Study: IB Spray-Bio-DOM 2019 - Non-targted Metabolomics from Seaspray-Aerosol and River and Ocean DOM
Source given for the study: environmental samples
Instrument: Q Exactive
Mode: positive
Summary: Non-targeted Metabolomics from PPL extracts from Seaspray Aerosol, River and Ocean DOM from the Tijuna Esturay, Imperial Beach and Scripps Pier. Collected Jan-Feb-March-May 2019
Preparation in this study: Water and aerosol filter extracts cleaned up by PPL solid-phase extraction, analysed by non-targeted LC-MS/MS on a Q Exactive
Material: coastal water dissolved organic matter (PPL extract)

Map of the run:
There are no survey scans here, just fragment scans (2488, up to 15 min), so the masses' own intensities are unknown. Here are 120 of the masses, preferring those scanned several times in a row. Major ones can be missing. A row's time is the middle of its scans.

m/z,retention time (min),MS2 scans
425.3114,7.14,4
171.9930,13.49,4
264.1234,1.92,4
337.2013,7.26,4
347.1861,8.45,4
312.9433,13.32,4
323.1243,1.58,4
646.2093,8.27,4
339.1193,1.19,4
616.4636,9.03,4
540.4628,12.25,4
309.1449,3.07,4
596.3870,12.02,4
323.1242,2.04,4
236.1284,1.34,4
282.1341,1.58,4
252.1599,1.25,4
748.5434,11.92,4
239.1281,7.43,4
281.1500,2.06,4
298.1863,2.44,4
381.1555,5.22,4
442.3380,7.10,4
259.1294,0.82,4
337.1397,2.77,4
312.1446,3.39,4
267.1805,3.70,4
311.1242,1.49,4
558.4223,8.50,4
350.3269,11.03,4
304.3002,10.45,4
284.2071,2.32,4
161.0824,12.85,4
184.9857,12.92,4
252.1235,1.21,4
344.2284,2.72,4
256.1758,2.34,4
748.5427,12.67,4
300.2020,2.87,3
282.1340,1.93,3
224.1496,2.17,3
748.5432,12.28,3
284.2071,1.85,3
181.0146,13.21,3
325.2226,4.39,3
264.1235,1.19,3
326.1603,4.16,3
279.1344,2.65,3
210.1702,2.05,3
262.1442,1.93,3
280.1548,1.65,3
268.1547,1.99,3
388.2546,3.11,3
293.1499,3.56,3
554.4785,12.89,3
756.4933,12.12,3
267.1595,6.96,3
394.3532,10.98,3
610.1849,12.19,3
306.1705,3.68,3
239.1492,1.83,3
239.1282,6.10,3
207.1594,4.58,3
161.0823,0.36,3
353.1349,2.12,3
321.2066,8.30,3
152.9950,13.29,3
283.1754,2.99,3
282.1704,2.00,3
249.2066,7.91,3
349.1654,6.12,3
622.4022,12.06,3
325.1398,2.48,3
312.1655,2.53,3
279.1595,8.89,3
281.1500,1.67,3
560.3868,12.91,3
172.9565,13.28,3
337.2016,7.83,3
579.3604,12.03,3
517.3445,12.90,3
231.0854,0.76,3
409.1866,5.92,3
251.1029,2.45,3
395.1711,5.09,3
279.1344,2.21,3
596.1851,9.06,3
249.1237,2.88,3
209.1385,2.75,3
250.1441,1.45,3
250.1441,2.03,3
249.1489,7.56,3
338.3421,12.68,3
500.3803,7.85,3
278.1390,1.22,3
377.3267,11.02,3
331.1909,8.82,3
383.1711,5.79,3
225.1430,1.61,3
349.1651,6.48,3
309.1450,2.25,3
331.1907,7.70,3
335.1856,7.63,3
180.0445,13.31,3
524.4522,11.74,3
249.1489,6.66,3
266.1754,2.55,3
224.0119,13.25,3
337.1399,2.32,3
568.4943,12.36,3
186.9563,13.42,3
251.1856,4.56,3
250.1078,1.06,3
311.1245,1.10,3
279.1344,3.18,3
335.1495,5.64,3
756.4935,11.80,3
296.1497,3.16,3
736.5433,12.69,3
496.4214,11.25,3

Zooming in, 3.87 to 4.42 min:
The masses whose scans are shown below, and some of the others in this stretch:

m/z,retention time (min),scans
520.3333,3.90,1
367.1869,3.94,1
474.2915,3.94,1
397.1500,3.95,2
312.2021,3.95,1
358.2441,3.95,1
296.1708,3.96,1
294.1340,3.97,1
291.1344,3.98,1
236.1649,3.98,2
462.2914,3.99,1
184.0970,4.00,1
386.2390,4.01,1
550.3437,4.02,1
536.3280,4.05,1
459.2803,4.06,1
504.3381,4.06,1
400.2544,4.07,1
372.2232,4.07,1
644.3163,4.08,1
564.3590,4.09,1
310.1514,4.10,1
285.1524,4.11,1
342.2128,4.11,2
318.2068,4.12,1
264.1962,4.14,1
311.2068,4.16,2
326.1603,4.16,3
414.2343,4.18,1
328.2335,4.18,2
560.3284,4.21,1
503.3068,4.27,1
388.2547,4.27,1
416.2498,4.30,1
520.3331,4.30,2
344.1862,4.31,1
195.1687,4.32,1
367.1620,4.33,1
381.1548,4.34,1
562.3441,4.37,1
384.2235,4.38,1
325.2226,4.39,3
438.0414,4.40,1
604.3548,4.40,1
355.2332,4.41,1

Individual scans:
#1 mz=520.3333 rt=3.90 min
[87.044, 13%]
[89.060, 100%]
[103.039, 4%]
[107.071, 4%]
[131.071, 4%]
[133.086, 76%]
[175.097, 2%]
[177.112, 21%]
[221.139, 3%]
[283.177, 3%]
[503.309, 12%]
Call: C22H46O12, seen as [M+NH4]+. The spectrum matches undecaethylene glycol, OCCOCCOCCOCCOCCOCCOCCOCCOCCOCCOCCO (MSI level 2). No standard was run, so an isomer is possible.
Peaks: 221.139 C10H21O5+ from *CCOCCOCCOCCOCCO; 177.112 C8H17O4+ from *CCOCCOCCOCCO; 175.097 C8H15O4+; 133.086 C6H13O3+ from *CCOCCOCCO; 131.071 C6H11O3+; 89.060 C4H9O2+ from *CCOCCO; 87.044 C4H7O2+

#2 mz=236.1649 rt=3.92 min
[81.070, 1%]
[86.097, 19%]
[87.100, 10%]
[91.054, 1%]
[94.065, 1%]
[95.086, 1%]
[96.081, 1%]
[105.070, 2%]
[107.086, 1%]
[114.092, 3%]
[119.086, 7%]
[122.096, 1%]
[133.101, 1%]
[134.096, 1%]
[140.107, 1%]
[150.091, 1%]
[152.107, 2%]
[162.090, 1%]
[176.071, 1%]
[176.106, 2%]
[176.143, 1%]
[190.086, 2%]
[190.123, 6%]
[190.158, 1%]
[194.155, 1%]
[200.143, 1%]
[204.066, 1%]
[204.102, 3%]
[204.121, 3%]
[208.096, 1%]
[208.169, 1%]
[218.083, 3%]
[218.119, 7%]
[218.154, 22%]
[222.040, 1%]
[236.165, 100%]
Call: Ion formula C14H22NO2+; adduct and structure open. (p = 0.99).
Peaks: 236.165 precursor; 218.154 C14H20NO+ (loss of H2O); 208.169 C13H22NO+ (loss of CO); 194.155 C12H20NO+ (loss of C2H2O); 190.158 C13H20N+ (loss of CH2O2); 190.123 C12H16NO+ (loss of C2H6O); 176.106 C11H14NO+ (loss of C3H8O); 152.107 C9H14NO+ (loss of C5H8O); 150.091 C9H12NO+ (loss of C5H10O); 119.086 C9H11+ (loss of C5H11NO2); 114.092 C6H12NO+ (loss of C8H10O); 107.086 C8H11+ (loss of C6H11NO2); 105.070 C8H9+ (loss of C6H13NO2); 96.081 C6H10N+ (loss of C8H12O2); 95.086 C7H11+ (loss of C7H11NO2); 91.054 C7H7+ (loss of C7H15NO2); 86.097 C5H12N+ (loss of C9H10O2)

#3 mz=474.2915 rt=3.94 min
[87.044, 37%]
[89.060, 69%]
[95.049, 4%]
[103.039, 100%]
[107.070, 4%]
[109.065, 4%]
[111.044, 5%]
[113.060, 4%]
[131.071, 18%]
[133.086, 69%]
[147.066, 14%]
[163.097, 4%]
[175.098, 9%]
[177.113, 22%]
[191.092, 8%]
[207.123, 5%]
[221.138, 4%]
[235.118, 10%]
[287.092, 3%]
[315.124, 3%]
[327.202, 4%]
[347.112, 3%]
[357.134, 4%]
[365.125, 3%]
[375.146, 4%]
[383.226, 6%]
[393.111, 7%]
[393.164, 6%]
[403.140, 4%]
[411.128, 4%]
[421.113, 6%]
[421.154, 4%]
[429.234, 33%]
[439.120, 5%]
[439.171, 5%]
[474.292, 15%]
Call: Ion C20H44NO11+, likely [M+NH4]+ of C20H40O11; structure open. (p = 0.95).
Peaks: 474.292 precursor; 429.234 C18H37O11+ (loss of C2H7N); 235.118 C10H19O6+; 207.123 C9H19O5+; 191.092 C8H15O5+; 177.113 C8H17O4+; 175.098 C8H15O4+; 147.066 C6H11O4+; 133.086 C6H13O3+; 131.071 C6H11O3+; 113.060 C6H9O2+; 111.044 C6H7O2+; 103.039 C4H7O3+; 95.049 C6H7O+; 89.060 C4H9O2+; 87.044 C4H7O2+
Candidates for C20H40O11 [M+NH4]+, with the chance of each: CCOC(=O)COCCOCCOCCOCCOCCOCCOCCOCCO (in silico): 0.19; not listed: 0.81

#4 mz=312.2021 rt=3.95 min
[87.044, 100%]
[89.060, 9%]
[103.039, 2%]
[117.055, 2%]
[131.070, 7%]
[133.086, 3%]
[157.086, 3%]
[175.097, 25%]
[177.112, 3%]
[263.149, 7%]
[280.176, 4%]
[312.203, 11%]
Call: Ion C13H30NO7+, likely [M+NH4]+ of C13H26O7; structure open. (p = 0.98). Likely class: Organooxygen compounds.
Peaks: 312.203 precursor; 280.176 C12H26NO6+ (loss of CH4O); 263.149 C12H23O6+; 131.070 C6H11O3+; 89.060 C4H9O2+; 87.044 C4H7O2+
Candidates for C13H26O7 [M+NH4]+, with the chance of each: COCCOCCOCCOCCOCCOC(C)=O: 0.18; 2-methoxy-1,4,7,10,13,16-hexaoxacyclooctadecane, COC1COCCOCCOCCOCCOCCO1: 0.07; COCCOCCOCCOCCOCCOCC=O: 0.03; not listed: 0.72

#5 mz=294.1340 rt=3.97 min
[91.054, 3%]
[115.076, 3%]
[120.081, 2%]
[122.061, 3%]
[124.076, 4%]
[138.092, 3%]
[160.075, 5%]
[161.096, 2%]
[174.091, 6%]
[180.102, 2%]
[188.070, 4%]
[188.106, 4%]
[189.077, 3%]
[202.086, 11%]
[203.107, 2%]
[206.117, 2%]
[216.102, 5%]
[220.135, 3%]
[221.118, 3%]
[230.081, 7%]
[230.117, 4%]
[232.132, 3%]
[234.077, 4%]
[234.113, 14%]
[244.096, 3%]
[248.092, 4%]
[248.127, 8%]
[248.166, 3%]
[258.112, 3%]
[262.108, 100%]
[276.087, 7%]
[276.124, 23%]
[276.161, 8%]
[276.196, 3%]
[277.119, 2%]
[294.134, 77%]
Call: Ion C15H20NO5+, likely [M+H]+ of C15H19NO5; structure open. (p = 0.88).
Peaks: 294.134 precursor; 276.124 C15H18NO4+ (loss of H2O); 262.108 C14H16NO4+ (loss of CH4O); 234.113 C13H16NO3+ (loss of C2H4O2); 230.081 C13H12NO3+; 216.102 C13H14NO2+ (loss of C2H6O3); 202.086 C12H12NO2+ (loss of C3H8O3); 188.070 C11H10NO2+ (loss of C4H10O3); 174.091 C11H12NO+ (loss of C4H8O4); 160.075 C10H10NO+ (loss of C5H10O4); 124.076 C7H10NO+ (loss of C8H10O4)

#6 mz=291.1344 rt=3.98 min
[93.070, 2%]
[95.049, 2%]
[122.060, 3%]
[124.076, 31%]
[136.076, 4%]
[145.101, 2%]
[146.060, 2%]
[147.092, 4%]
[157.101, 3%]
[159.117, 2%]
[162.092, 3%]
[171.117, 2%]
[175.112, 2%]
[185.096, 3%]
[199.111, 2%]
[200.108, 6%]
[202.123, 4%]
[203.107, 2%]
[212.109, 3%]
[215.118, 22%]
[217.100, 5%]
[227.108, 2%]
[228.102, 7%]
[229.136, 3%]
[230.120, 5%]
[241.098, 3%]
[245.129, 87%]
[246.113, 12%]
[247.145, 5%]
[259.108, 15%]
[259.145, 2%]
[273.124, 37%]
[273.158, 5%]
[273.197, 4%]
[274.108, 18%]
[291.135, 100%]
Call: Ion formula C15H19N2O4+; adduct and structure open. (p = 1.00).
Peaks: 291.135 precursor; 274.108 C15H16NO4+ (loss of NH3); 273.124 C15H17N2O3+ (loss of H2O); 259.108 C14H15N2O3+ (loss of CH4O); 247.145 C14H19N2O2+ (loss of CO2); 246.113 C14H16NO3+ (loss of CH3NO); 245.129 C14H17N2O2+ (loss of CH2O2); 228.102 C14H14NO2+ (loss of CH5NO2); 215.118 C13H15N2O+ (loss of C2H4O3); 202.123 C13H16NO+ (loss of C2H3NO3); 200.108 C13H14NO+ (loss of C2H5NO3); 147.092 C9H11N2+ (loss of C6H8O4); 136.076 C8H10NO+ (loss of C7H9NO3); 124.076 C7H10NO+ (loss of C8H9NO3)

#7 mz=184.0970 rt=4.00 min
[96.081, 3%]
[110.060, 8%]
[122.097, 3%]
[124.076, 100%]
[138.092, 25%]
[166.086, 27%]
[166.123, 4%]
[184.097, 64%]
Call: Ion formula C9H14NO3+; adduct and structure open. (p = 1.00).
Peaks: 184.097 precursor; 166.086 C9H12NO2+ (loss of H2O); 138.092 C8H12NO+ (loss of CH2O2); 124.076 C7H10NO+ (loss of C2H4O2); 110.060 C6H8NO+ (loss of C3H6O2)

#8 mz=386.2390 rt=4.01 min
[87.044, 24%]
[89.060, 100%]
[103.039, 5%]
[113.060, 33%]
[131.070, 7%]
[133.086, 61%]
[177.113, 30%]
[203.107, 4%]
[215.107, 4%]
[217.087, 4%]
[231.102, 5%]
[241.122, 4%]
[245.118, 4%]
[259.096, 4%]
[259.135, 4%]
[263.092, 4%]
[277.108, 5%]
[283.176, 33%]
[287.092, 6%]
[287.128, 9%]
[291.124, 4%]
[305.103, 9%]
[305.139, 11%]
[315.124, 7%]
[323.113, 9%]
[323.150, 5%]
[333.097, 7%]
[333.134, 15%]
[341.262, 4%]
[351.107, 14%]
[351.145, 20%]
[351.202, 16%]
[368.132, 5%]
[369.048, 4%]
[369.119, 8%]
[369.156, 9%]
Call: Ion C16H36NO9+, likely [M+NH4]+ of C16H32O9; structure open. (p = 0.95).
Peaks: 351.202 C16H31O8+ (loss of H2O + NH3); 283.176 C12H27O7+ (loss of C4H9NO2); 177.113 C8H17O4+; 133.086 C6H13O3+; 131.070 C6H11O3+; 113.060 C6H9O2+; 103.039 C4H7O3+; 89.060 C4H9O2+; 87.044 C4H7O2+

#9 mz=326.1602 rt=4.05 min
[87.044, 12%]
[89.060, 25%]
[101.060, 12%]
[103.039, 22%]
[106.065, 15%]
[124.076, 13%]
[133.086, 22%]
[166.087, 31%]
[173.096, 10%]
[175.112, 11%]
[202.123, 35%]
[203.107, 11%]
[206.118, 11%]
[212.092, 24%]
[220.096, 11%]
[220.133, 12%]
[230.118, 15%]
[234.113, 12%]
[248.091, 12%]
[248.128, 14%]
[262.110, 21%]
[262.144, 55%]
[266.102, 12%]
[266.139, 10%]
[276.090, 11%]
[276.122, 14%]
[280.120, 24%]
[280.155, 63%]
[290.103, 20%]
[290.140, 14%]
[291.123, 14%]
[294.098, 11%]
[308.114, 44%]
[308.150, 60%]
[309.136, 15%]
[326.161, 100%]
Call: Ion C16H24NO6+, likely [M+H]+ of C16H23NO6; structure open. (p = 0.84).
Peaks: 326.161 precursor; 308.150 C16H22NO5+ (loss of H2O); 291.123 C16H19O5+ (loss of H2O + NH3); 280.155 C15H22NO4+ (loss of CH2O2); 266.139 C14H20NO4+ (loss of C2H4O2); 262.144 C15H20NO3+ (loss of CH2O2 + H2O); 248.128 C14H18NO3+ (loss of C2H6O3); 248.091 C13H14NO4+; 234.113 C13H16NO3+ (loss of C3H8O3); 230.118 C14H16NO2+; 220.133 C13H18NO2+ (loss of C3H6O4); 220.096 C12H14NO3+ (loss of C4H10O3); 212.092 C10H14NO4+ (loss of C6H10O2); 206.118 C12H16NO2+ (loss of C4H8O4); 203.107 C13H15O2+ (loss of C3H9NO4); 202.123 C13H16NO+ (loss of C3H8O5); 175.112 C12H15O+ (loss of C4H9NO5); 173.096 C12H13O+ (loss of C4H11NO5); 166.087 C9H12NO2+ (loss of C7H12O4); 133.086 C6H13O3+ (loss of C10H11NO3); 124.076 C7H10NO+; 106.065 C7H8N+; 103.039 C4H7O3+; 101.060 C5H9O2+; 89.060 C4H9O2+; 87.044 C4H7O2+

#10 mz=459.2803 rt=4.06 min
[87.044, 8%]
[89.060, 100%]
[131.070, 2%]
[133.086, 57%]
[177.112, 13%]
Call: Ion formula C20H43O11+; adduct and structure open. (p = 0.99). Likely class: Organooxygen compounds.
Peaks: 177.112 C8H17O4+; 133.086 C6H13O3+; 89.060 C4H9O2+; 87.044 C4H7O2+

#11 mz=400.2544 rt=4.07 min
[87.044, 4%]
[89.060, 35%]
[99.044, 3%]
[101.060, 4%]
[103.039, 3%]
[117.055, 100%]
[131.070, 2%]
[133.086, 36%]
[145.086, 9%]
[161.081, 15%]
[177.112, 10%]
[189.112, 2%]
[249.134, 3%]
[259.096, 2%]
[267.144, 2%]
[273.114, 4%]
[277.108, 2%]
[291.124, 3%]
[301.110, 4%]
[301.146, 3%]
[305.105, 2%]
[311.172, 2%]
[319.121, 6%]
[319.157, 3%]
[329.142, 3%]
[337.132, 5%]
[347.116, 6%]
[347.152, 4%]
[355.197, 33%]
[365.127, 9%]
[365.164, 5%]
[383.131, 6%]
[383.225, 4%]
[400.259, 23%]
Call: Ion C17H38NO9+, likely [M+NH4]+ of C17H34O9; structure open. (p = 0.99).
Peaks: 400.259 precursor; 355.197 C15H31O9+ (loss of C2H7N); 177.112 C8H17O4+; 161.081 C7H13O4+; 145.086 C7H13O3+; 133.086 C6H13O3+; 117.055 C5H9O3+; 89.060 C4H9O2+; 87.044 C4H7O2+
Candidates for C17H34O9 [M+NH4]+, with the chance of each: CCOC(=O)CCOCCOCCOCCOCCOCCOCCO: 0.44; CCOCCOCCOCCOCCOCCOCCOCC(=O)OC: 0.03; not listed: 0.53

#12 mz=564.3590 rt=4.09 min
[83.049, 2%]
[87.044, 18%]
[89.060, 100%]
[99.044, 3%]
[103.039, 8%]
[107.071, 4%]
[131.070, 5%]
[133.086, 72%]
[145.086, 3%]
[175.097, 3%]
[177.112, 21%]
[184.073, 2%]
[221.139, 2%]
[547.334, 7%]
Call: Tentative: dodecaethylene glycol (C24H50O13, [M+NH4]+), OCCOCCOCCOCCOCCOCCOCCOCCOCCOCCOCCOCCO, or a close isomer.
Peaks: 547.334 C24H51O13+ (loss of NH3); 221.139 C10H21O5+; 177.112 C8H17O4+; 175.097 C8H15O4+; 133.086 C6H13O3+; 131.070 C6H11O3+; 89.060 C4H9O2+; 87.044 C4H7O2+

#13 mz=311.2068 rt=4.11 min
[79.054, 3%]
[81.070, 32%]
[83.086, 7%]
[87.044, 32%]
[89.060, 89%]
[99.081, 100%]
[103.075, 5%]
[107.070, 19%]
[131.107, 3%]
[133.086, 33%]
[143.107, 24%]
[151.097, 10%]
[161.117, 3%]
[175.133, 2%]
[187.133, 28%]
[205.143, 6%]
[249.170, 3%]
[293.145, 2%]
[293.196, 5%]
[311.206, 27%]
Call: Ion C14H31O7+, likely [M+H]+ of C14H30O7; structure open. (p = 0.98).
Peaks: 311.206 precursor; 293.196 C14H29O6+ (loss of H2O); 205.143 C10H21O4+ (loss of C4H10O3); 151.097 C6H15O4+ (loss of C8H16O3); 143.107 C8H15O2+; 133.086 C6H13O3+ (loss of C8H18O4); 107.070 C4H11O3+; 103.075 C5H11O2+; 99.081 C6H11O+; 89.060 C4H9O2+; 87.044 C4H7O2+; 83.086 C6H11+; 81.070 C6H9+

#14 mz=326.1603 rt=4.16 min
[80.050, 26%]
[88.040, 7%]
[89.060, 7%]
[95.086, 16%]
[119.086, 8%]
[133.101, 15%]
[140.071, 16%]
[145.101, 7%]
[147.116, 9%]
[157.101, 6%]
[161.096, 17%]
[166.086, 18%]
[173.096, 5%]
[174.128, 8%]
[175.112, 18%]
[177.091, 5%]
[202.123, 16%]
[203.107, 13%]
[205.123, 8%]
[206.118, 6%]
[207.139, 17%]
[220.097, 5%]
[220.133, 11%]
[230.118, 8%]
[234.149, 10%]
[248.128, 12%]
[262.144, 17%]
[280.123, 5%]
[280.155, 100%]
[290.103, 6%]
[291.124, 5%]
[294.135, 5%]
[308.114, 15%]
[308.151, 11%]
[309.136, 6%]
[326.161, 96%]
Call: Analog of 3-Pyrrolidineacetic acid, 2-carboxy-4-[(1Z,3E,5R)-5-carboxy-1-methyl-1,3-hexadien-1-yl]-, (2S,3S,4S)- (CC(=CC=CC(C)C(=O)O)C1CNC(C(=O)O)C1CC(=O)O); mass difference +14.0157, +CH2. So [M+H]+ of C16H23NO6. Suggests one more CH2 (methylated form or homolog). The scaffold is a hypothesis.
Peaks: 326.161 precursor; 308.151 C16H22NO5+ (loss of H2O); 280.155 C15H22NO4+ (loss of CH2O2); 262.144 C15H20NO3+ (loss of CH2O2 + H2O); 248.128 C14H18NO3+ (loss of C2H6O3); 234.149 C14H20NO2+ (loss of C2H4O4); 230.118 C14H16NO2+; 220.133 C13H18NO2+ (loss of C3H6O4); 207.139 C13H19O2+ (loss of C3H5NO4); 206.118 C12H16NO2+ (loss of C4H8O4); 205.123 C13H17O2+ (loss of C3H7NO4); 203.107 C13H15O2+ (loss of C3H9NO4); 202.123 C13H16NO+ (loss of C3H8O5); 177.091 C11H13O2+ (loss of C5H11NO4); 175.112 C12H15O+ (loss of C4H9NO5); 174.128 C12H16N+ (loss of C4H8O6); 173.096 C12H13O+ (loss of C4H11NO5); 166.086 C9H12NO2+ (loss of C7H12O4); 161.096 C11H13O+ (loss of C5H11NO5); 157.101 C12H13+ (loss of C4H11NO6); 147.116 C11H15+ (loss of C5H9NO6); 145.101 C11H13+ (loss of C5H11NO6); 140.071 C7H10NO2+ (loss of C9H14O4); 133.101 C10H13+ (loss of C6H11NO6); 119.086 C9H11+; 95.086 C7H11+; 88.040 C3H6NO2+; 80.050 C5H6N+

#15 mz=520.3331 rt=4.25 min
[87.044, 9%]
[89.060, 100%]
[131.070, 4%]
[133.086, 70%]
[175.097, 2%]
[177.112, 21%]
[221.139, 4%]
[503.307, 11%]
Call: Neutral formula C22H46O12 ([M+NH4]+); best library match undecaethylene glycol, SMILES C(COCCOCCOCCOCCOCCOCCOCCO)OCCOCCOCCO.
Peaks: 503.307 C22H47O12+ (loss of NH3); 221.139 C10H21O5+ from *CCOCCOCCOCCOCCO; 177.112 C8H17O4+ from *CCOCCOCCOCCO; 175.097 C8H15O4+; 133.086 C6H13O3+ from *CCOCCOCCO; 131.070 C6H11O3+; 89.060 C4H9O2+ from *CCOCCO; 87.044 C4H7O2+

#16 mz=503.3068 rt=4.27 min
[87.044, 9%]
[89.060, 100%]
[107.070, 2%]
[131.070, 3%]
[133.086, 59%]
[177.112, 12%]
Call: Elutes with scan 15, and the two masses fit one molecule, C22H46O12, as [M+NH4]+ there and [M+H]+ here. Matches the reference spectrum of undecaethylene glycol. Formula C22H46O12, ion [M+H]+, structure OCCOCCOCCOCCOCCOCCOCCOCCOCCOCCOCCO.
Peaks: 177.112 C8H17O4+ from *CCOCCOCCOCCO; 133.086 C6H13O3+ from *CCOCCOCCO; 131.070 C6H11O3+; 107.070 C4H11O3+ from *OCCOCCO; 89.060 C4H9O2+ from *CCOCCO; 87.044 C4H7O2+

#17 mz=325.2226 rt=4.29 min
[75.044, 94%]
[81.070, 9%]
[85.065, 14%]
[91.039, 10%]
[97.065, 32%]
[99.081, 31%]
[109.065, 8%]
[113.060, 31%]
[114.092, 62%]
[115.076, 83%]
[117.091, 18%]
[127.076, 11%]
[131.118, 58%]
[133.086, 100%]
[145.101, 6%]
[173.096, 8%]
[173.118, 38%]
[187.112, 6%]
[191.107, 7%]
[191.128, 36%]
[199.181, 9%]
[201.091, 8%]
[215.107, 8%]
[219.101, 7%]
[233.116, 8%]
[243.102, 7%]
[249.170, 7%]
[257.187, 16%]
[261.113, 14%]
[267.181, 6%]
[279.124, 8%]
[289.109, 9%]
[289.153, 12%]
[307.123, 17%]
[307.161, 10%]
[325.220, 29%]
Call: Ion C15H33O7+, likely [M+H]+ of C15H32O7; structure open. (p = 0.92).
Peaks: 325.220 precursor; 267.181 C12H27O6+ (loss of C3H6O); 249.170 C12H25O5+ (loss of C3H8O2); 191.128 C9H19O4+ (loss of C6H14O3); 173.118 C9H17O3+; 173.096 C12H13O+; 145.101 C11H13+; 133.086 C6H13O3+ (loss of C9H20O4); 127.076 C7H11O2+; 117.091 C6H13O2+; 115.076 C6H11O2+; 113.060 C6H9O2+; 109.065 C7H9O+; 99.081 C6H11O+; 97.065 C6H9O+; 91.039 C3H7O3+; 85.065 C5H9O+; 81.070 C6H9+; 75.044 C3H7O2+
Candidates for C15H32O7 [M+H]+, with the chance of each: CC(O)COCC(COCC(C)OCC(C)O)OCC(C)O: 0.10; not listed: 0.90

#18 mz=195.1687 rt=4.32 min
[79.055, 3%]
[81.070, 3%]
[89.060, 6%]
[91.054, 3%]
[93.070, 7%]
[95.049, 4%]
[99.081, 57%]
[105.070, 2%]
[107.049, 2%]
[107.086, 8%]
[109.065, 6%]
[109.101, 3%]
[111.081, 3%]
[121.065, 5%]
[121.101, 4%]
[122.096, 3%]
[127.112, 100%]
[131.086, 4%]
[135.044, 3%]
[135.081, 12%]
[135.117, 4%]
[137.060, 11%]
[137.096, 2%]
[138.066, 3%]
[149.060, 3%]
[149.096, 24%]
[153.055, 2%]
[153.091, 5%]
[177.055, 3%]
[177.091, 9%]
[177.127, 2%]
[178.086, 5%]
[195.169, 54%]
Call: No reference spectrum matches. Formula: undetermined.

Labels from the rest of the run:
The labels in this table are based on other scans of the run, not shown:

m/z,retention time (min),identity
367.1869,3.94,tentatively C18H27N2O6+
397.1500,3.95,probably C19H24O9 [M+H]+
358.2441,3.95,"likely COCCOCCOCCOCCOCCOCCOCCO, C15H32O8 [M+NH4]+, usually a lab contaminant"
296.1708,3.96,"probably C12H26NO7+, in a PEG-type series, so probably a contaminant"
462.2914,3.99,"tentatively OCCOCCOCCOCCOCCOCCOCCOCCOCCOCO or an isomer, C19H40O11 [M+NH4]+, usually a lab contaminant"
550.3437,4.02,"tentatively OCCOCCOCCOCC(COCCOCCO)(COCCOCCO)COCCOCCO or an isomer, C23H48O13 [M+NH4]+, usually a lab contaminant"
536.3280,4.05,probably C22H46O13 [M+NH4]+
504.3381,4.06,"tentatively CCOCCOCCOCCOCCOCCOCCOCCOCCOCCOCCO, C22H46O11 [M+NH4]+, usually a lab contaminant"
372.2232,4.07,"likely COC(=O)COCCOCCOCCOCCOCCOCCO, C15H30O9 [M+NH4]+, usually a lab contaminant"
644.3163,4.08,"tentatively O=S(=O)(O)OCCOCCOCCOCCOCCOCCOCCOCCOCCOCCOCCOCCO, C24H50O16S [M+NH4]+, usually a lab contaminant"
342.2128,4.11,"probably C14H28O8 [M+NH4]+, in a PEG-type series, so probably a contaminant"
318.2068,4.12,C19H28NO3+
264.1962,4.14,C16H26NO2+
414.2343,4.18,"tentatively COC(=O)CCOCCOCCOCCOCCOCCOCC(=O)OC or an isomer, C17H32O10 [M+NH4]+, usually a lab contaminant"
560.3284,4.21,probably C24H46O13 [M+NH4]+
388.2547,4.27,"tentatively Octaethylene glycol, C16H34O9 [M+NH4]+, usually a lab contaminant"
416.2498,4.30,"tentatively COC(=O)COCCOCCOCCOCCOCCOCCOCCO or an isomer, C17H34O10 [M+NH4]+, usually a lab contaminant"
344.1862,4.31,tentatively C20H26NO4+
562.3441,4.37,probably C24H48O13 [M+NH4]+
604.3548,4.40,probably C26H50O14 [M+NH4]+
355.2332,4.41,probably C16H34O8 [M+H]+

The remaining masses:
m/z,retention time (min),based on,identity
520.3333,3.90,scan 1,"putatively undecaethylene glycol, C22H46O12 [M+NH4]+, usually a lab contaminant"
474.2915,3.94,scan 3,"probably C20H40O11 [M+NH4]+, in a PEG-type series, so probably a contaminant"
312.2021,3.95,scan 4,"probably C13H26O7 [M+NH4]+, in a PEG-type series, so probably a contaminant"
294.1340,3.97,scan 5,probably C15H19NO5 [M+H]+
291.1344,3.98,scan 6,C15H19N2O4+
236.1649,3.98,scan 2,C14H22NO2+
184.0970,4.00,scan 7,C9H14NO3+
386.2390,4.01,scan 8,"probably C16H32O9 [M+NH4]+, in a PEG-type series, so probably a contaminant"
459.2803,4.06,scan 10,"C20H43O11+, in a PEG-type series, so probably a contaminant"
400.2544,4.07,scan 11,"probably C17H34O9 [M+NH4]+, in a PEG-type series, so probably a contaminant"
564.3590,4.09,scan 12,"tentatively dodecaethylene glycol or an isomer, C24H50O13 [M+NH4]+, usually a lab contaminant"
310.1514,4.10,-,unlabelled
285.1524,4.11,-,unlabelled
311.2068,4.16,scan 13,probably C14H30O7 [M+H]+
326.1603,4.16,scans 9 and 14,probably C16H23NO6 [M+H]+
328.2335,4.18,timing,probably [M+NH4]+ of the molecule that gives 311.2068 (C14H30O7)
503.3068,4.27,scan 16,"putatively undecaethylene glycol, C22H46O12 [M+H]+, usually a lab contaminant"
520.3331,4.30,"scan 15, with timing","probably [M+NH4]+ of the molecule that gives 503.3068 (putatively undecaethylene glycol), usually a lab contaminant"
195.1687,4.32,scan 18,unlabelled
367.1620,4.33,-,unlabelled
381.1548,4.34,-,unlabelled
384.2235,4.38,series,"probably a PEG-type polymer or detergent, one of a series with steps of C2H4O"
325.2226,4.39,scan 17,probably C15H32O7 [M+H]+
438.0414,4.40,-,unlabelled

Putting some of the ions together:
- At 4.16 min, 2 masses probably come from one molecule, C14H30O7: 311.2068 [M+H]+ and 328.2335 [M+NH4]+.
- At 4.27 min, 2 masses probably come from one molecule, putatively undecaethylene glycol (C22H46O12), usually a lab contaminant: 503.3068 [M+H]+ and 520.3331 [M+NH4]+.